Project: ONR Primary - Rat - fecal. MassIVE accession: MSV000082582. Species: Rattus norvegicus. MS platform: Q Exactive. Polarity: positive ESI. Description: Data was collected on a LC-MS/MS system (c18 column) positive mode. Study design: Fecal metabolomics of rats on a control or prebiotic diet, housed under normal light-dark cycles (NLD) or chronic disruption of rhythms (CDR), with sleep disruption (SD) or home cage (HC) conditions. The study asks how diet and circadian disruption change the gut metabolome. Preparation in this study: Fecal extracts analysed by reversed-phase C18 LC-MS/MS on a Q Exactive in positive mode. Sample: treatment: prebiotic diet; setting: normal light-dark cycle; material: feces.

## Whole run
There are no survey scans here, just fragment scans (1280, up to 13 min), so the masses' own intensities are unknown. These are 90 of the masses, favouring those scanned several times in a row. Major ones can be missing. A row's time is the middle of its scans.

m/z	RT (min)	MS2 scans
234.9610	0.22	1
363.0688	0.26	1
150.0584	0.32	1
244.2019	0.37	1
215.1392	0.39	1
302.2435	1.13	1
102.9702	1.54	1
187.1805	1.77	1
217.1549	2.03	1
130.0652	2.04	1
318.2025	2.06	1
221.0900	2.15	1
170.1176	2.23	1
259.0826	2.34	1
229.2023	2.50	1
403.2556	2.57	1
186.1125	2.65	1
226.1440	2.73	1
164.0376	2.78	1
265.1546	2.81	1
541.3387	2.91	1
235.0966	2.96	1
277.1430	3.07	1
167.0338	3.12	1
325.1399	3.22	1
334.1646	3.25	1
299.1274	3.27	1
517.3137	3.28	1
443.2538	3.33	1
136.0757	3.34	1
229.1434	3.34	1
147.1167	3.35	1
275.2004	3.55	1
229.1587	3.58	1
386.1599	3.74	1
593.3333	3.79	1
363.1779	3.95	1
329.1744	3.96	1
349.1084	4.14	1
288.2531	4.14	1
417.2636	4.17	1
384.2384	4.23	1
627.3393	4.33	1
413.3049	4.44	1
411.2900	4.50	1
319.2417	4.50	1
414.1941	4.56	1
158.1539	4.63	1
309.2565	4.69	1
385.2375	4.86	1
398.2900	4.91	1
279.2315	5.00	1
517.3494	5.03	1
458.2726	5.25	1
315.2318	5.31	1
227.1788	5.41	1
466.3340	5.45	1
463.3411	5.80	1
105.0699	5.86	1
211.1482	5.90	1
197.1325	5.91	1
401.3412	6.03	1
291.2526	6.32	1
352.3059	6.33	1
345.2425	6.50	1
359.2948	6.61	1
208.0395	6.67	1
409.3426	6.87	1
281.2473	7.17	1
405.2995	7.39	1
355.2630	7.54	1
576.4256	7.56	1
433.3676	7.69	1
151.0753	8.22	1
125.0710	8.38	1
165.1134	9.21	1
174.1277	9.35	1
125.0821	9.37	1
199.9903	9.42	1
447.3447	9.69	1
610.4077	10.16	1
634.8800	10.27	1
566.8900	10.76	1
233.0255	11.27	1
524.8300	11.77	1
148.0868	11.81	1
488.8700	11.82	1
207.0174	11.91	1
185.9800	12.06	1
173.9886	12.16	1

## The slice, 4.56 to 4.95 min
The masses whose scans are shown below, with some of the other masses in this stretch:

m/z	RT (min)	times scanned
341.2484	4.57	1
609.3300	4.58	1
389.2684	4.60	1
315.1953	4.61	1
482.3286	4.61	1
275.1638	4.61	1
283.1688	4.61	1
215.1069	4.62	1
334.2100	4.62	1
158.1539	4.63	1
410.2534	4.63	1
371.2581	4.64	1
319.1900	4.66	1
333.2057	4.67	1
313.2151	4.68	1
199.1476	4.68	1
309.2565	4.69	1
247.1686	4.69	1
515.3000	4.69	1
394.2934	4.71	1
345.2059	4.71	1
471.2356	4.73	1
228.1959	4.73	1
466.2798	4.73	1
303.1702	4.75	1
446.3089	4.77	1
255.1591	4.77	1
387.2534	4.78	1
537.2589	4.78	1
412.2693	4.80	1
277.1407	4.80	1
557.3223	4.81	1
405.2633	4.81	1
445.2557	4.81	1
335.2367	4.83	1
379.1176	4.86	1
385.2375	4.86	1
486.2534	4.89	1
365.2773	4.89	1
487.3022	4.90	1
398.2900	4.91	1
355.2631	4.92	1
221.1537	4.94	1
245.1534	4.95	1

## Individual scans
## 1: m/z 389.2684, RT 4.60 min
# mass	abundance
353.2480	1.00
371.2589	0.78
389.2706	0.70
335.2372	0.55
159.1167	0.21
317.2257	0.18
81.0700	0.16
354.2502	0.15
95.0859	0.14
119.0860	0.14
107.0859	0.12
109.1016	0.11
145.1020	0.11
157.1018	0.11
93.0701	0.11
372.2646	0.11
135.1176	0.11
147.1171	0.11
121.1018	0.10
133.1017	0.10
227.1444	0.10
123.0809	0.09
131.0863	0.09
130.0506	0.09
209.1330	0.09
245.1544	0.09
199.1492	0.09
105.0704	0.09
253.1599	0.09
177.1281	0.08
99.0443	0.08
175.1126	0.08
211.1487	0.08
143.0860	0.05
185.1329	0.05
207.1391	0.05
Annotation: C24H37O4+; most likely C24H40O6 as [M+H-2H2O]+. No structure assigned.
Annotated peaks:
389.2706 = C24H37O4+ precursor
371.2589 = C24H35O3+ (loss of H2O)
353.2480 = C24H33O2+ (loss of 2 H2O)
335.2372 = C24H31O+ (loss of 3 H2O)
317.2257 = C24H29+
245.1544 = C16H21O2+
227.1444 = C16H19O+
211.1487 = C16H19+
209.1330 = C16H17+
207.1391 = C13H19O2+
199.1492 = C15H19+
185.1329 = C14H17+
177.1281 = C12H17O+
175.1126 = C12H15O+
159.1167 = C12H15+
157.1018 = C12H13+
147.1171 = C11H15+
145.1020 = C11H13+
143.0860 = C11H11+
135.1176 = C10H15+
133.1017 = C10H13+
131.0863 = C10H11+
123.0809 = C8H11O+
121.1018 = C9H13+
119.0860 = C9H11+
109.1016 = C8H13+
107.0859 = C8H11+
105.0704 = C8H9+
99.0443 = C5H7O2+
95.0859 = C7H11+
93.0701 = C7H9+
81.0700 = C6H9+
Ranked candidates:
3beta,7alpha,12alpha-Trihydroxychol-5-en-24-oic Acid, CC(CCC(=O)O)C1CCC2C3C(O)C=C4CC(O)CCC4(C)C3CC(O)C12C as [M+H-H2O]+ 11%
CC(CCC(=O)O)C1CCC2C3C(O)C(O)C4CC(O)CCC4(C)C3CC(O)C12C as [M+H-2H2O]+ 5%
CC(CCC(=O)O)C1CCC2C3C(=O)C(O)C4CC(O)CCC4(C)C3CCC12C as [M+H-H2O]+ 4%
not listed 80%

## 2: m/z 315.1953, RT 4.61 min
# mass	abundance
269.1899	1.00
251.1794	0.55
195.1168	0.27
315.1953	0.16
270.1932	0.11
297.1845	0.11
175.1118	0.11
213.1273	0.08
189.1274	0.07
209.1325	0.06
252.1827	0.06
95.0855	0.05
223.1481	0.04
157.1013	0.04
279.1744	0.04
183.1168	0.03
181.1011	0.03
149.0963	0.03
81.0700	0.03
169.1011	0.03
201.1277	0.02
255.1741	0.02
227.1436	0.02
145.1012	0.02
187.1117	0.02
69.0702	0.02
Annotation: The ion is C20H27O3+.
Annotated peaks:
315.1953 = C20H27O3+ precursor
297.1845 = C20H25O2+ (loss of H2O)
269.1899 = C19H25O+ (loss of CH2O2)
251.1794 = C19H23+ (loss of CH2O2 + H2O)
223.1481 = C17H19+ (loss of C3H8O3)
213.1273 = C15H17O+
209.1325 = C16H17+
195.1168 = C15H15+
189.1274 = C13H17O+
175.1118 = C12H15O+
157.1013 = C12H13+
95.0855 = C7H11+

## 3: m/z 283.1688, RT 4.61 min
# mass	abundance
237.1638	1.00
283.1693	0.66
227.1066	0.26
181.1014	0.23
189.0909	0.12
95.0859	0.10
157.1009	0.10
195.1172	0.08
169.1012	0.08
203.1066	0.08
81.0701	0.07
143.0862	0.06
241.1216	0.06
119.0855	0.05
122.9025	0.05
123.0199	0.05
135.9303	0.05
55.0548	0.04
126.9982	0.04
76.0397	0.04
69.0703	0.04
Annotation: Best ion formula, uncertain: C19H23O2+.
Annotated peaks:
283.1693 = C19H23O2+ precursor
241.1216 = C16H17O2+ (loss of C3H6)
237.1638 = C18H21+ (loss of CH2O2)
227.1066 = C15H15O2+ (loss of C4H8)
203.1066 = C13H15O2+ (loss of C6H8)
195.1172 = C15H15+ (loss of C4H8O2)
189.0909 = C12H13O2+ (loss of C7H10)
181.1014 = C14H13+
169.1012 = C13H13+
157.1009 = C12H13+
143.0862 = C11H11+
119.0855 = C9H11+
95.0859 = C7H11+
81.0701 = C6H9+
69.0703 = C5H9+
55.0548 = C4H7+

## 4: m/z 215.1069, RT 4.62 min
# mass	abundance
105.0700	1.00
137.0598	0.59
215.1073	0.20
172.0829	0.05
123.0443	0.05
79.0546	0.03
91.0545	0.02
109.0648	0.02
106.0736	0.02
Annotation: [M+H]+ of C14H14O2; a weak lead is Dihydropinosylvin, Oc1cc(O)cc(CCc2ccccc2)c1 or something close to it. Class: Stilbenes.
Annotated peaks:
215.1073 = C14H15O2+ precursor
137.0598 = C8H9O2+ (loss of C6H6)
123.0443 = C7H7O2+ (loss of C7H8)
105.0700 = C8H9+

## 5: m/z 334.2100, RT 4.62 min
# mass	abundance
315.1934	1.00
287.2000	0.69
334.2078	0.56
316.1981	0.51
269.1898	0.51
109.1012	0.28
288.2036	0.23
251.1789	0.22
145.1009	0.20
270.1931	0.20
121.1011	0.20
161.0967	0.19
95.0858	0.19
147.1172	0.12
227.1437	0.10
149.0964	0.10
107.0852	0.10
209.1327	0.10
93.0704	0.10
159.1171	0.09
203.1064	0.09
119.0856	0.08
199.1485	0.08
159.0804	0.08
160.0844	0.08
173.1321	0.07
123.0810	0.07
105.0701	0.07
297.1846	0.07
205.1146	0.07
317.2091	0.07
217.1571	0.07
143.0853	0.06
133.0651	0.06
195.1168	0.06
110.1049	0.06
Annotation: Best ion formula, uncertain: C20H29O4+. What was isolated is the M+1 isotope of that ion.

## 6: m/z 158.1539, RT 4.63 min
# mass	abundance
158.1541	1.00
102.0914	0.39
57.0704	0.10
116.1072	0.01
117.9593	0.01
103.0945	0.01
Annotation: C9H20NO+; most likely C9H19NO as [M+H]+. No structure assigned.
Annotated peaks:
158.1541 = C9H20NO+ precursor
102.0914 = C5H12NO+ (loss of C4H8)
57.0704 = C4H9+

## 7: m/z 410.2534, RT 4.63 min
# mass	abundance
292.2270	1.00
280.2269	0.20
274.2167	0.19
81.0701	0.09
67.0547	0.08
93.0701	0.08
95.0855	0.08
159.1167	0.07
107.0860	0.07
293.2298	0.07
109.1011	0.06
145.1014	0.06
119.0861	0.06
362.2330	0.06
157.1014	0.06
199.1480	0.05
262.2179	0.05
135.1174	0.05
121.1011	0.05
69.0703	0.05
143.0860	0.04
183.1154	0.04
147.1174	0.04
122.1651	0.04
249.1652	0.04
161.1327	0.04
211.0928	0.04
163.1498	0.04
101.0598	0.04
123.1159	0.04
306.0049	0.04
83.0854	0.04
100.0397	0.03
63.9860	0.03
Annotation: Best ion formula, uncertain: C22H36NO6+.
Annotated peaks:
362.2330 = C21H32NO4+ (loss of CH4O2)
292.2270 = C18H30NO2+
280.2269 = C17H30NO2+
274.2167 = C18H28NO+
262.2179 = C17H28NO+
199.1480 = C15H19+
159.1167 = C12H15+
157.1014 = C12H13+
147.1174 = C11H15+
145.1014 = C11H13+
143.0860 = C11H11+
135.1174 = C10H15+
121.1011 = C9H13+
119.0861 = C9H11+
109.1011 = C8H13+
107.0860 = C8H11+
95.0855 = C7H11+
93.0701 = C7H9+
81.0701 = C6H9+
69.0703 = C5H9+
67.0547 = C5H7+

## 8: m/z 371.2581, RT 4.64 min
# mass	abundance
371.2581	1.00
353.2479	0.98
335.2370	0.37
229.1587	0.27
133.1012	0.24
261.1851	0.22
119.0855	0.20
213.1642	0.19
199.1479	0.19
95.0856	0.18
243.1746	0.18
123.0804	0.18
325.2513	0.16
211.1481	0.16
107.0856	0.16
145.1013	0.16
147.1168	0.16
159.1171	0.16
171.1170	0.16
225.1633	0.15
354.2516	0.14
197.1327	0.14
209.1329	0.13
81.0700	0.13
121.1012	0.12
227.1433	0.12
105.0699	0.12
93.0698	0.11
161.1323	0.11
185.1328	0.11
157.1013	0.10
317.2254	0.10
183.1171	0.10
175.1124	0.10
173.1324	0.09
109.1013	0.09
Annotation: The ion is C24H35O3+.
Annotated peaks:
371.2581 = C24H35O3+ precursor
353.2479 = C24H33O2+ (loss of H2O)
335.2370 = C24H31O+ (loss of 2 H2O)
317.2254 = C24H29+ (loss of 3 H2O)
261.1851 = C17H25O2+
243.1746 = C17H23O+
229.1587 = C16H21O+
227.1433 = C16H19O+
225.1633 = C17H21+
213.1642 = C16H21+
211.1481 = C16H19+
209.1329 = C16H17+
199.1479 = C15H19+
197.1327 = C15H17+
185.1328 = C14H17+
183.1171 = C14H15+
175.1124 = C12H15O+
173.1324 = C13H17+
171.1170 = C13H15+
161.1323 = C12H17+
159.1171 = C12H15+
157.1013 = C12H13+
147.1168 = C11H15+
145.1013 = C11H13+
133.1012 = C10H13+
123.0804 = C8H11O+
121.1012 = C9H13+
119.0855 = C9H11+
109.1013 = C8H13+
107.0856 = C8H11+
105.0699 = C8H9+
95.0856 = C7H11+
93.0698 = C7H9+
81.0700 = C6H9+

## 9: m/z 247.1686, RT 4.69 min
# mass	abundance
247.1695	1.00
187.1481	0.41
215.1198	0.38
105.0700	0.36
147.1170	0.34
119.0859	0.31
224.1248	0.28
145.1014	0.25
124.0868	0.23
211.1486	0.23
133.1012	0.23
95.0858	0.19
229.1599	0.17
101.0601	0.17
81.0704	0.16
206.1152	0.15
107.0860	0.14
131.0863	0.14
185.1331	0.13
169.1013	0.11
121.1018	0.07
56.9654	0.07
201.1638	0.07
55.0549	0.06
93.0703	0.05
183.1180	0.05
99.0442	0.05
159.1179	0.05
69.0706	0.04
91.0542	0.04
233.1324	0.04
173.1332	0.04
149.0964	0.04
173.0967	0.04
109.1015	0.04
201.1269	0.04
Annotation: The ion is C16H23O2+.
Annotated peaks:
247.1695 = C16H23O2+ precursor
229.1599 = C16H21O+ (loss of H2O)
211.1486 = C16H19+ (loss of 2 H2O)
201.1638 = C15H21+ (loss of CH2O2)
201.1269 = C14H17O+ (loss of C2H6O)
187.1481 = C14H19+ (loss of C2H4O2)
185.1331 = C14H17+ (loss of C2H6O2)
183.1180 = C14H15+
173.1332 = C13H17+ (loss of C3H6O2)
173.0967 = C12H13O+ (loss of C4H10O)
169.1013 = C13H13+
159.1179 = C12H15+ (loss of C4H8O2)
149.0964 = C10H13O+ (loss of C6H10O)
147.1170 = C11H15+
145.1014 = C11H13+
133.1012 = C10H13+
131.0863 = C10H11+
121.1018 = C9H13+
119.0859 = C9H11+
109.1015 = C8H13+
107.0860 = C8H11+
105.0700 = C8H9+
101.0601 = C5H9O2+
99.0442 = C5H7O2+
95.0858 = C7H11+
93.0703 = C7H9+
91.0542 = C7H7+
81.0704 = C6H9+
69.0706 = C5H9+
55.0549 = C4H7+

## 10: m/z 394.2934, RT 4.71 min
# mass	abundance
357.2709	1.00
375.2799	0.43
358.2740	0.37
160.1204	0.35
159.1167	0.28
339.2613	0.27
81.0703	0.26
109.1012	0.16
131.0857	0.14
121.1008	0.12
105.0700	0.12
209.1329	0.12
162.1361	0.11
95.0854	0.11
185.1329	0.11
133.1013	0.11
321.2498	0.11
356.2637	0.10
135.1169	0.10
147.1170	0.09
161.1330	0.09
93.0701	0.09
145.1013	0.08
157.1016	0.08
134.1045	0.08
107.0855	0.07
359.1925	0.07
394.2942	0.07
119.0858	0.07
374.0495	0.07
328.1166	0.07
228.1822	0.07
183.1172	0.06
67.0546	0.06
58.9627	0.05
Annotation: Low-mass fragments fit 161.1330 C12H17+, 159.1167 C12H15+, 157.1016 C12H13+, 147.1170 C11H15+, 145.1013 C11H13+, 135.1169 C10H15+, 133.1013 C10H13+, 131.0857 C10H11+, 121.1008 C9H13+, 119.0858 C9H11+, 109.1012 C8H13+, 107.0855 C8H11+, 105.0700 C8H9+, 95.0854 C7H11+, 93.0701 C7H9+, 81.0703 C6H9+, 67.0546 C5H7+. Formula: undetermined. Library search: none.

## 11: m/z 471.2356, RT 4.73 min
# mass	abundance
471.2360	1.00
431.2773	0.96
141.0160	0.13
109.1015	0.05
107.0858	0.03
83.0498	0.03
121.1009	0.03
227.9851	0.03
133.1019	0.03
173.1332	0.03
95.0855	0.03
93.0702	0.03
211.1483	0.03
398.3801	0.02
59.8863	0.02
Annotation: Best ion formula, uncertain: C25H36NaO7+.

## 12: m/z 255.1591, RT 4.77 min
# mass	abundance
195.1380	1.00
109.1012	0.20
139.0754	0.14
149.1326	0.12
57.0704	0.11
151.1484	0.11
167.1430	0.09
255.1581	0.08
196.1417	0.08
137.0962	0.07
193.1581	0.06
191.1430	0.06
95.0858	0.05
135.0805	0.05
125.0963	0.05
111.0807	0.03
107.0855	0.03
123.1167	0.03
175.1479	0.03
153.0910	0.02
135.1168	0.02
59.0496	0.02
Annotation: C14H23O4+; most likely C14H22O4 as [M+H]+. No structure assigned.
Annotated peaks:
255.1581 = C14H23O4+ precursor
195.1380 = C12H19O2+ (loss of C2H4O2)
193.1581 = C13H21O+ (loss of CH2O3)
191.1430 = C13H19O+ (loss of CH2O2 + H2O)
167.1430 = C11H19O+ (loss of C3H4O3)
151.1484 = C11H19+
149.1326 = C11H17+
139.0754 = C8H11O2+
137.0962 = C9H13O+
135.0805 = C9H11O+
125.0963 = C8H13O+
109.1012 = C8H13+
95.0858 = C7H11+
57.0704 = C4H9+

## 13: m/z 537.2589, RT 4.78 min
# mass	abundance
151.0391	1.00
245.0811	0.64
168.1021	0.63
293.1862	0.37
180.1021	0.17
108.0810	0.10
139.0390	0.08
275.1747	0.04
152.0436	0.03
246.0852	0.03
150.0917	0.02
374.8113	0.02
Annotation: Low-mass fragments fit 139.0390 C7H7O3+, 108.0810 C7H10N+. Tentative formulas, best first: C30H37N2O7+, score 0.35. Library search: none.

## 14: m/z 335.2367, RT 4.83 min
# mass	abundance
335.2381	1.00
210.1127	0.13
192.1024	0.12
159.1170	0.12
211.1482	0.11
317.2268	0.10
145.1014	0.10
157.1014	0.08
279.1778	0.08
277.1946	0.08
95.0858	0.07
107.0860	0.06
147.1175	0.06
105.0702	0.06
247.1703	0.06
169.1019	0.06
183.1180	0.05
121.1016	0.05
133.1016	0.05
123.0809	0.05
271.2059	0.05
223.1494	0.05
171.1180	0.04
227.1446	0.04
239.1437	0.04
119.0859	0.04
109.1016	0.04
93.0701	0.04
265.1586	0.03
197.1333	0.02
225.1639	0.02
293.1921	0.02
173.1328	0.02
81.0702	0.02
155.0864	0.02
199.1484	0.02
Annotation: The ion is C24H31O+. A better scan would help confirm this.
Annotated peaks:
335.2381 = C24H31O+ precursor
317.2268 = C24H29+ (loss of H2O)
277.1946 = C21H25+ (loss of C3H6O)
271.2059 = C19H27O+ (loss of C5H4)
265.1586 = C19H21O+ (loss of C5H10)
239.1437 = C17H19O+ (loss of C7H12)
225.1639 = C17H21+
223.1494 = C17H19+
211.1482 = C16H19+
199.1484 = C15H19+
197.1333 = C15H17+
183.1180 = C14H15+
173.1328 = C13H17+
171.1180 = C13H15+
169.1019 = C13H13+
159.1170 = C12H15+
157.1014 = C12H13+
155.0864 = C12H11+
147.1175 = C11H15+
145.1014 = C11H13+
133.1016 = C10H13+
123.0809 = C8H11O+
121.1016 = C9H13+
119.0859 = C9H11+
109.1016 = C8H13+
107.0860 = C8H11+
105.0702 = C8H9+
95.0858 = C7H11+
93.0701 = C7H9+
81.0702 = C6H9+

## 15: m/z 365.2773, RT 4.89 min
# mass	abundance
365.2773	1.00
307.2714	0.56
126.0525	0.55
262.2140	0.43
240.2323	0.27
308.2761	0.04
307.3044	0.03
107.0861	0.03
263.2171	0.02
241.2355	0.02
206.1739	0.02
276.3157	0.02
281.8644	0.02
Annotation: [M+Na]+ of C19H38N2O3: Lauramidopropyl betaine, CCCCCCCCCCCC(=O)NCCC[N+](C)(C)CC(=O)[O-], or an isomer much like it.
Annotated peaks:
365.2773 = C19H38N2NaO3+ precursor
307.2714 = C17H36N2NaO+ (loss of C2H2O2)
262.2140 = C15H29NNaO+
240.2323 = C15H30NO+
126.0525 = C4H9NNaO2+
107.0861 = C8H11+

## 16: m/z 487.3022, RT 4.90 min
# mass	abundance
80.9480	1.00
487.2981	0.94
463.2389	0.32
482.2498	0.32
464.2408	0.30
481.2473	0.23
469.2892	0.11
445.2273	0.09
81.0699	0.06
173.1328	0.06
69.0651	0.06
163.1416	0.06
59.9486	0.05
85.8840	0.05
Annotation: Low-mass fragments fit 173.1328 C13H17+, 81.0699 C6H9+. Formula: undetermined. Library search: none.

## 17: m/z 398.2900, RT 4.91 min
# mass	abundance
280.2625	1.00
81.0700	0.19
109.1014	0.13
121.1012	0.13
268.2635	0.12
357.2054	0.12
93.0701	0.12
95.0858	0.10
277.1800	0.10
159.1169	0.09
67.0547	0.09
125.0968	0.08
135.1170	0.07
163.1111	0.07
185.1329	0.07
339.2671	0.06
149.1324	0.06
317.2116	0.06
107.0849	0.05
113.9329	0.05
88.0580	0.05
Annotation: Low-mass fragments fit 159.1169 C12H15+, 149.1324 C11H17+, 135.1170 C10H15+, 125.0968 C8H13O+, 121.1012 C9H13+, 109.1014 C8H13+, 95.0858 C7H11+, 93.0701 C7H9+, 81.0700 C6H9+, 67.0547 C5H7+. Formula: undetermined. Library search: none.

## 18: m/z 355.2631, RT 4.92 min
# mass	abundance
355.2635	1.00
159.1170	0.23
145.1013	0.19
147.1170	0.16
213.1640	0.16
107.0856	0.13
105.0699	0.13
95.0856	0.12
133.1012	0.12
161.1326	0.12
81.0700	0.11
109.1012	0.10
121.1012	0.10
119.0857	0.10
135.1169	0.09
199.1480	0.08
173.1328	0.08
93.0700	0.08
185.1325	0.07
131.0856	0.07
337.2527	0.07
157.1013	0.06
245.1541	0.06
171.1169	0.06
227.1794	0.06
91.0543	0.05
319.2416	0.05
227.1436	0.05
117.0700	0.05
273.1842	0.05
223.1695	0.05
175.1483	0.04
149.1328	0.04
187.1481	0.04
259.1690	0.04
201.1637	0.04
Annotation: The ion is C24H35O2+.
Annotated peaks:
355.2635 = C24H35O2+ precursor
337.2527 = C24H33O+ (loss of H2O)
319.2416 = C24H31+ (loss of 2 H2O)
273.1842 = C18H25O2+ (loss of C6H10)
259.1690 = C17H23O2+ (loss of C7H12)
245.1541 = C16H21O2+
227.1794 = C17H23+
227.1436 = C16H19O+
223.1695 = C14H23O2+
213.1640 = C16H21+
201.1637 = C15H21+
199.1480 = C15H19+
187.1481 = C14H19+
185.1325 = C14H17+
175.1483 = C13H19+
173.1328 = C13H17+
171.1169 = C13H15+
161.1326 = C12H17+
159.1170 = C12H15+
157.1013 = C12H13+
149.1328 = C11H17+
147.1170 = C11H15+
145.1013 = C11H13+
135.1169 = C10H15+
133.1012 = C10H13+
131.0856 = C10H11+
121.1012 = C9H13+
119.0857 = C9H11+
117.0700 = C9H9+
109.1012 = C8H13+
107.0856 = C8H11+
105.0699 = C8H9+
95.0856 = C7H11+
93.0700 = C7H9+
91.0543 = C7H7+
81.0700 = C6H9+

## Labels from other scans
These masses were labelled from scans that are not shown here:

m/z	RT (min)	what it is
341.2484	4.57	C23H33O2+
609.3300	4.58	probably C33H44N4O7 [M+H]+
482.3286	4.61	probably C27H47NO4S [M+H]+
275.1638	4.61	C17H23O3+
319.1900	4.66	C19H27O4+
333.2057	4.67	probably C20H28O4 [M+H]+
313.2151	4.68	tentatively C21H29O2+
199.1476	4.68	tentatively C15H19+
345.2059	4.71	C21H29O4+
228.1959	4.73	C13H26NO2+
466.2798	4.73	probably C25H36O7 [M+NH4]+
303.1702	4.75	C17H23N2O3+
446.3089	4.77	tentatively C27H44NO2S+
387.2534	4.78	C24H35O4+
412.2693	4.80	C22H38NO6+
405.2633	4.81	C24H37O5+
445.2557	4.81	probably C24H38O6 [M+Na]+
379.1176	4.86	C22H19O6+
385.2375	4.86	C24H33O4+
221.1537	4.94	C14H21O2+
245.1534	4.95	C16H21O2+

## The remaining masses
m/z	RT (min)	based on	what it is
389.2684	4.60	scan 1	probably C24H40O6 [M+H-2H2O]+
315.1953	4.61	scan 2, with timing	probably [M+H-H2O]+ of the molecule that gives 333.2057 (C20H28O4)
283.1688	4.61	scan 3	tentatively C19H23O2+
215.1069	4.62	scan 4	tentatively Dihydropinosylvin or an isomer, C14H14O2 [M+H]+
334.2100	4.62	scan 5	perhaps an isotope peak of C20H29O4+
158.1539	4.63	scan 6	probably C9H19NO [M+H]+
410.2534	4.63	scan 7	tentatively C22H36NO6+
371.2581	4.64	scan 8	C24H35O3+
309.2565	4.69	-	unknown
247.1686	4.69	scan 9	C16H23O2+
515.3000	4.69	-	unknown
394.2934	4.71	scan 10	unknown
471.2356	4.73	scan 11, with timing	probably [M+Na]+ of the molecule that gives 466.2798 (C25H36O7)
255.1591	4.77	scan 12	probably C14H22O4 [M+H]+
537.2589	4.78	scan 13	unknown
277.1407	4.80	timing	probably [M+Na]+ of the molecule that gives 255.1591 (C14H22O4)
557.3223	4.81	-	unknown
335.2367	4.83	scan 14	probably C24H31O+
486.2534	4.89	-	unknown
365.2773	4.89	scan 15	Lauramidopropyl betaine or an isomer, C19H38N2O3 [M+Na]+, usually a lab contaminant
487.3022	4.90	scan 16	unknown
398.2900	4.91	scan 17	unknown
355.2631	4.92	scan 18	C24H35O2+

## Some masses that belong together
- At 4.67 min, 2 masses probably come from one molecule, C20H28O4: 333.2057 [M+H]+ and 315.1953 [M+H-H2O]+.
- At 4.73 min, 2 masses probably come from one molecule, C25H36O7: 466.2798 [M+NH4]+ and 471.2356 [M+Na]+.
- At 4.77 min, 2 masses probably come from one molecule, C14H22O4: 255.1591 [M+H]+ and 277.1407 [M+Na]+.